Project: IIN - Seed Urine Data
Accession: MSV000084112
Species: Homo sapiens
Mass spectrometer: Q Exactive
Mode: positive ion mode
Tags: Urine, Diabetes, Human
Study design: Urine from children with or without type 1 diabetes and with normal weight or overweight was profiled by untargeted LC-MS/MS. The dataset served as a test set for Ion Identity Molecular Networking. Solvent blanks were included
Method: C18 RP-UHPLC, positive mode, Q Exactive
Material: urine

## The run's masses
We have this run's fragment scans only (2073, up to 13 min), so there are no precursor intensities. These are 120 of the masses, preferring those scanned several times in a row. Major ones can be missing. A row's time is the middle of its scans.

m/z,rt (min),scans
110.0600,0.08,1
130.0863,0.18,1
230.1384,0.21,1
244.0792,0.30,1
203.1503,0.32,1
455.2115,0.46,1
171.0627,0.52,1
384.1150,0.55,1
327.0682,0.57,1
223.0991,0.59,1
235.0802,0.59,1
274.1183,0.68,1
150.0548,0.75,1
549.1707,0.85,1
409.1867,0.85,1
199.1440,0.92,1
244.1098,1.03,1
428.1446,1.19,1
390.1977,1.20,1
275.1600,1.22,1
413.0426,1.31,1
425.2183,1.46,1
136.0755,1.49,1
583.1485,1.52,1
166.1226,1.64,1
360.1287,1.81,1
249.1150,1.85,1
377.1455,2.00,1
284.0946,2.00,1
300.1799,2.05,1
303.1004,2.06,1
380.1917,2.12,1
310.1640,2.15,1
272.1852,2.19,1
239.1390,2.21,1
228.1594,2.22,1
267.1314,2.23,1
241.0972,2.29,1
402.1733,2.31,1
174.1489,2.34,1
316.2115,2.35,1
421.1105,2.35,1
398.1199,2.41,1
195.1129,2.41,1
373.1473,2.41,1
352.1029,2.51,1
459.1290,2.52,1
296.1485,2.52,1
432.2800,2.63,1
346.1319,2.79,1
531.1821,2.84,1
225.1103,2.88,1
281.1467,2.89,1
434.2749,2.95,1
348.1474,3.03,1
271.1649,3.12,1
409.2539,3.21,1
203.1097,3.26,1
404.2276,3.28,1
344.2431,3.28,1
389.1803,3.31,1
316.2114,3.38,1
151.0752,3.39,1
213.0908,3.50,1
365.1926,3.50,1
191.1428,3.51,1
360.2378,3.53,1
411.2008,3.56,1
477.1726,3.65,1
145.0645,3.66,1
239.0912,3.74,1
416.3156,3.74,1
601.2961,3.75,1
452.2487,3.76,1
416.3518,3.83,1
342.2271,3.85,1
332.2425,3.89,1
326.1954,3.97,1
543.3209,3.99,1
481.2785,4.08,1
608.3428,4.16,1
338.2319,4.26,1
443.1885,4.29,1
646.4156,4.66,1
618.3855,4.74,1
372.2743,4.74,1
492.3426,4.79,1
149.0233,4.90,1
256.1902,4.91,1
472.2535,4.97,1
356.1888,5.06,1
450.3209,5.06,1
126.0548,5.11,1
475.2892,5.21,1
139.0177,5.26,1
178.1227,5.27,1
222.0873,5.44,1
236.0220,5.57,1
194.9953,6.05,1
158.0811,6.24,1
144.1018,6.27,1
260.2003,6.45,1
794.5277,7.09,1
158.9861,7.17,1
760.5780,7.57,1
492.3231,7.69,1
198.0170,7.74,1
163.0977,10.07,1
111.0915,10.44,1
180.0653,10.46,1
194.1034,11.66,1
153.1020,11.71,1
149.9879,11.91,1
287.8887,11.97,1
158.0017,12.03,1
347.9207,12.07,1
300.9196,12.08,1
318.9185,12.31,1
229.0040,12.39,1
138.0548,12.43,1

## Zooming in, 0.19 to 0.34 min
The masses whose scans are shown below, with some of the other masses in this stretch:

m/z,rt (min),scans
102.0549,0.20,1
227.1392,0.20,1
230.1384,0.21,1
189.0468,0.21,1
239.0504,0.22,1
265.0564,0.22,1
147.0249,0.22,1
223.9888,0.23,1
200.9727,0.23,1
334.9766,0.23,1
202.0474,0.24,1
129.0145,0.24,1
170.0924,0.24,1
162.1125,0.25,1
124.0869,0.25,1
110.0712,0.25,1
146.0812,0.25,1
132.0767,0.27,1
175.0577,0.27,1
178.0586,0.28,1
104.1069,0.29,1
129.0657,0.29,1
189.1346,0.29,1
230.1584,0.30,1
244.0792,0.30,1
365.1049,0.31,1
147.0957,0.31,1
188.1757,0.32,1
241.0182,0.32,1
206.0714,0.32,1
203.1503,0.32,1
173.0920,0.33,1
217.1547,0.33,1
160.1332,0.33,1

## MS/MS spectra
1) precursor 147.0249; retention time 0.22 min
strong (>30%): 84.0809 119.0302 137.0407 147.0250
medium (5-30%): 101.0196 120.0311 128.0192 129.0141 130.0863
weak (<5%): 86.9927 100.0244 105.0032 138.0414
Reads as magnesium adduct ion (MgC2H7N2O4+).

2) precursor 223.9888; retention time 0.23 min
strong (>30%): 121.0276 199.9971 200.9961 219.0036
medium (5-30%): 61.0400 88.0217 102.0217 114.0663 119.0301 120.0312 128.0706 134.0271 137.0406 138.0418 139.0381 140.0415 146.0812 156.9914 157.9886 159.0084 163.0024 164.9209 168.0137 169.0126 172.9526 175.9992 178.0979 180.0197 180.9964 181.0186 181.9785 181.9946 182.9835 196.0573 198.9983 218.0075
Neutral losses: C2H2O to 181.9785. Formula: undetermined. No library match.

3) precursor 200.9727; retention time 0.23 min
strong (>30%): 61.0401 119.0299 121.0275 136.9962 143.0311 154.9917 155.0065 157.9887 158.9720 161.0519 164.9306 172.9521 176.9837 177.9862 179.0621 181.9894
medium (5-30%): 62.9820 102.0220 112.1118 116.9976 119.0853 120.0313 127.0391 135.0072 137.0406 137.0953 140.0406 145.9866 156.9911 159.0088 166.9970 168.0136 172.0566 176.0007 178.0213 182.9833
Formula: undetermined. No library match.

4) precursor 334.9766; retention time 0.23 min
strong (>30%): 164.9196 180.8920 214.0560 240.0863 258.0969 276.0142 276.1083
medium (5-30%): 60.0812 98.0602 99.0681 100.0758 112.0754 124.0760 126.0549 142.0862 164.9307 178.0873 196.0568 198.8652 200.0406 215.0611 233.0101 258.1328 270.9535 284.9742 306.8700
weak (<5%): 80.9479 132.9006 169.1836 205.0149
Likely inorganic or metal-containing ion. A better scan would help confirm this.

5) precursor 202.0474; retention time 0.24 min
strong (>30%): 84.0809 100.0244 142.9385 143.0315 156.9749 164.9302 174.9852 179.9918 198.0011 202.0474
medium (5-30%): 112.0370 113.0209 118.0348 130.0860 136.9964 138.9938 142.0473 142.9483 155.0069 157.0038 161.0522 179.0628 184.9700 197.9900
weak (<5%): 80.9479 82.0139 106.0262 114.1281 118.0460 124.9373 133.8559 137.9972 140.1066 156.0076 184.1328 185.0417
Ion formula C9H9NNaO3+; adduct and structure open. Another ion of the same compound would help confirm this. Much of the strong signal is not assigned to this ion.

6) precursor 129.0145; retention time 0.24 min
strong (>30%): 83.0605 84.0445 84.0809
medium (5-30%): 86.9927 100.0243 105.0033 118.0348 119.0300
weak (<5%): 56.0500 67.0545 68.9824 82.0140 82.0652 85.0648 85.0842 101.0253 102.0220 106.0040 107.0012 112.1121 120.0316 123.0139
Reads as magnesium adduct ion (MgC2H5N2O3+). A better scan would help confirm this.

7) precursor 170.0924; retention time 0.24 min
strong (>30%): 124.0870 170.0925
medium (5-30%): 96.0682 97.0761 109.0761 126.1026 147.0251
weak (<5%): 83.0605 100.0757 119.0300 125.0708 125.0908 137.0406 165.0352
Putatively 3-methylhistidine (C7H11N3O2, [M+H]+): Cn1cncc1CC(N)C(=O)O Ambiguous: 1-Methyl-L-histidine (Cn1cnc(CC(N)C(=O)O)c1) fits too.
Peak assignments: m/z 83.0605 C4H7N2+ (C3H5NO2 lost) | m/z 97.0761 C5H9N2+ (C2H3NO2 lost) | m/z 109.0761 C6H9N2+ (CH3NO2 lost) | m/z 124.0870 C6H10N3+ (CH2O2 lost) | m/z 125.0708 C6H9N2O+ (CH3NO lost) | m/z 170.0925 C7H12N3O2+ (precursor)

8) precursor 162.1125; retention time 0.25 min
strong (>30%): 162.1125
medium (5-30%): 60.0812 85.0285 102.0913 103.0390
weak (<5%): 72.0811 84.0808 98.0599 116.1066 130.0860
Ion formula C7H16NO3+; adduct and structure open.
Peak assignments: m/z 60.0812 C3H10N+ (C4H6O3 lost) | m/z 72.0811 C4H10N+ (C3H6O3 lost) | m/z 84.0808 C5H10N+ (C2H6O3 lost) | m/z 85.0285 C4H5O2+ | m/z 102.0913 C5H12NO+ (C2H4O2 lost) | m/z 103.0390 C4H7O3+ (C3H9N lost) | m/z 162.1125 C7H16NO3+ (precursor)

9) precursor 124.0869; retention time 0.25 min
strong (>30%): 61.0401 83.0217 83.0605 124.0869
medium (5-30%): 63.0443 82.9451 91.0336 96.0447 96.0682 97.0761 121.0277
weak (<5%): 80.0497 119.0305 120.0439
Ion formula C6H10N3+; adduct and structure open. Possibly formed in the source.

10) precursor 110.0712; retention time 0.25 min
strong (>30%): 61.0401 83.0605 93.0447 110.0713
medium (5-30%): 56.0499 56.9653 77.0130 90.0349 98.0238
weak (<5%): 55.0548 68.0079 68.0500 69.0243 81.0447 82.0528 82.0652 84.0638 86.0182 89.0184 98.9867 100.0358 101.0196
C5H8N3+; most likely C5H7N3 as [M+H]+. No structure assigned.

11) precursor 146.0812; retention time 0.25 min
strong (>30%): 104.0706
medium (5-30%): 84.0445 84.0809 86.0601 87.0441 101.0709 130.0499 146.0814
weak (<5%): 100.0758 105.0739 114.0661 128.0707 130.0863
Ion formula C6H12NO3+; adduct and structure open.
Peak assignments: m/z 84.0445 C4H6NO+ (C2H6O2 lost) | m/z 84.0809 C5H10N+ (CH2O3 lost) | m/z 86.0601 C4H8NO+ (C2H4O2 lost) | m/z 87.0441 C4H7O2+ (C2H5NO lost) | m/z 104.0706 C4H10NO2+ (C2H2O lost) | m/z 130.0499 C5H8NO3+ (CH4 lost) | m/z 146.0814 C6H12NO3+ (precursor)

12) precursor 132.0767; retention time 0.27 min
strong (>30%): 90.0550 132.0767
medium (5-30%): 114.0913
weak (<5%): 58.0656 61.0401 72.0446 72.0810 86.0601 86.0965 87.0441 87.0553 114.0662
Ion formula C4H10N3O2+; adduct and structure open. Class: Carboxylic acids and derivatives.
Peak assignments: m/z 90.0550 C3H8NO2+ (CH2N2 lost) | m/z 132.0767 C4H10N3O2+ (precursor)

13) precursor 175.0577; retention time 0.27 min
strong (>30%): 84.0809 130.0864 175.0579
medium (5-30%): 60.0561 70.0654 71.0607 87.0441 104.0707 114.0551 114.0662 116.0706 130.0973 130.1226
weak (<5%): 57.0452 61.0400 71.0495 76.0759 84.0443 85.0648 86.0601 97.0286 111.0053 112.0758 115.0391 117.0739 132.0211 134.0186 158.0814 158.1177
By mass alone: 114.0662 C4H8N3O+, 71.0607 C3H7N2+, 70.0654 C4H8N+. Formula: undetermined. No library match.

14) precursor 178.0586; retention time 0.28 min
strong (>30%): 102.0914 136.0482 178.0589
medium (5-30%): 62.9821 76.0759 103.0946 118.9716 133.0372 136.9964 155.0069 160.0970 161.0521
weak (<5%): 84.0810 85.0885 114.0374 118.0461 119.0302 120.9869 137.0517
Ion formula C6H9N3NaO2+; adduct and structure open.

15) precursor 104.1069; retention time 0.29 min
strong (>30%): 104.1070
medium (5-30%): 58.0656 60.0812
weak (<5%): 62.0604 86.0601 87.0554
[M]+ of C5H14NO: Choline, C[N+](C)(C)CCO.
Peak assignments: m/z 58.0656 C3H8N+ dimethyliminium | m/z 60.0812 C3H10N+ protonated trimethylamine | m/z 62.0604 C2H8NO+ (C3H6 lost) | m/z 104.1070 C5H14NO+ (precursor)
Chance of each structure for C5H14NO [M]+: 0.91 Choline, C[N+](C)(C)CCO | 0.09 something else

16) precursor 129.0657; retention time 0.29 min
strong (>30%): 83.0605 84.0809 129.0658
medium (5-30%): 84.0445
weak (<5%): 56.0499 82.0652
Ion formula C5H9N2O2+; adduct and structure open.
Peak assignments: m/z 83.0605 C4H7N2+ (CH2O2 lost) | m/z 84.0445 C4H6NO+ (CH3NO lost) | m/z 129.0658 C5H9N2O2+ (precursor)

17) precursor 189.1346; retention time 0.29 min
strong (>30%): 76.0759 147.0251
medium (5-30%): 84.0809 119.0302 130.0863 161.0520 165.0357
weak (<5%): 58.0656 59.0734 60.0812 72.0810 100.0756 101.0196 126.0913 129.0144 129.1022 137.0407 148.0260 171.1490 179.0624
Tentative composition C7H17N4O2+.
Peak assignments: m/z 76.0759 C3H10NO+ (C4H7N3O lost) | m/z 84.0809 C5H10N+ (C2H7N3O2 lost) | m/z 130.0863 C6H12NO2+ (CH5N3 lost)

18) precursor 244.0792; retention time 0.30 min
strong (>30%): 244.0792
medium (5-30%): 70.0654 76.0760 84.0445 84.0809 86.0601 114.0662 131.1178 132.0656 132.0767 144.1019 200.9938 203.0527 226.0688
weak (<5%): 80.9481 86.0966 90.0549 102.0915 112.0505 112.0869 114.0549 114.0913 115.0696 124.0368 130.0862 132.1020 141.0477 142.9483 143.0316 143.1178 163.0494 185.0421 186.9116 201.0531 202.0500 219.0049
C8H15NNaO6+; most likely C8H15NO6 as [M+Na]+. No structure assigned.
Peak assignments: m/z 70.0654 C4H8N+ (C4H7NaO6 lost) | m/z 76.0760 C3H10NO+ (C5H5NaO5 lost) | m/z 84.0445 C4H6NO+ (C4H9NaO5 lost) | m/z 84.0809 C5H10N+ (C3H5NaO6 lost) | m/z 86.0601 C4H8NO+ (C4H7NaO5 lost) | m/z 86.0966 C5H12N+ (C3H3NaO6 lost) | m/z 90.0549 C3H8NO2+ (C5H7NaO4 lost) | m/z 102.0915 C5H12NO+ (C3H3NaO5 lost) | m/z 114.0549 C5H8NO2+ (C3H7NaO4 lost) | m/z 114.0913 C6H12NO+ (C2H3NaO5 lost) | m/z 124.0368 C4H7NNaO2+ (C4H8O4 lost) | m/z 130.0862 C6H12NO2+ (C2H3NaO4 lost) | m/z 132.0656 C5H10NO3+ (C3H5NaO3 lost) | m/z 132.1020 C6H14NO2+ (C2HNaO4 lost) | m/z 143.0316 C4H8NaO4+ (C4H7NO2 lost) | m/z 185.0421 C6H10NaO5+ (C2H5NO lost) | m/z 203.0527 C6H12NaO6+ (C2H3N lost) | m/z 226.0688 C8H13NNaO5+ (H2O lost) | m/z 244.0792 C8H15NNaO6+ (precursor)
Chance of each structure for C8H15NO6 [M+Na]+: 0.06 N-acetylglucosamine, CC(=O)NC1C(O)OC(CO)C(O)C1O | 0.05 N-Acetyl-D-Mannosamine, CC(=O)NC(C=O)C(O)C(O)C(O)CO | 0.89 something else

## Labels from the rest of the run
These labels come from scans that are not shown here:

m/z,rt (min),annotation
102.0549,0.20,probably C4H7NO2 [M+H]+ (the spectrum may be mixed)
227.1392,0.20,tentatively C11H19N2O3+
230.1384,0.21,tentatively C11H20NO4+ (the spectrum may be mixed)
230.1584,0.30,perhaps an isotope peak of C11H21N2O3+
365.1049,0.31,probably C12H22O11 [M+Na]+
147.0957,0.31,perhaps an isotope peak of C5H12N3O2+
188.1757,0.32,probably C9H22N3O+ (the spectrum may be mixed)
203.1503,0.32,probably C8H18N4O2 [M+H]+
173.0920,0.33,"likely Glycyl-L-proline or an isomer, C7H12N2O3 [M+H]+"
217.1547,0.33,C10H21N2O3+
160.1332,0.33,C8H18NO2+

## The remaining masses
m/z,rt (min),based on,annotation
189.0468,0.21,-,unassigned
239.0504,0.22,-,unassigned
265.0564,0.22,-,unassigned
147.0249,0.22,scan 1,probably a magnesium adduct ion
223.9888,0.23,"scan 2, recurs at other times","unassigned (perhaps background, or a peak's tail)"
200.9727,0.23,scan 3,unassigned
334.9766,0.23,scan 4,probably an inorganic or metal-containing ion
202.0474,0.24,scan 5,probably C9H9NNaO3+ (the spectrum may be mixed)
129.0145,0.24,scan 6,probably a magnesium adduct ion
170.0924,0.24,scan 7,"putatively 3-methylhistidine or an isomer, C7H11N3O2 [M+H]+"
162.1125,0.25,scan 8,C7H16NO3+
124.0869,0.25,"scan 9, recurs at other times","probably C6H10N3+ (perhaps background, or a peak's tail)"
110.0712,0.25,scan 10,probably C5H7N3 [M+H]+
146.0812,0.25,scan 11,C6H12NO3+
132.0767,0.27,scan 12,C4H10N3O2+
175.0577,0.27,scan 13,unassigned
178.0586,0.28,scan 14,probably C6H9N3NaO2+
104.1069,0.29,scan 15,"Choline, C5H14NO [M]+"
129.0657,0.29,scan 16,C5H9N2O2+
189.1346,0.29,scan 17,tentatively C7H17N4O2+
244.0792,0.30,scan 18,probably C8H15NO6 [M+Na]+
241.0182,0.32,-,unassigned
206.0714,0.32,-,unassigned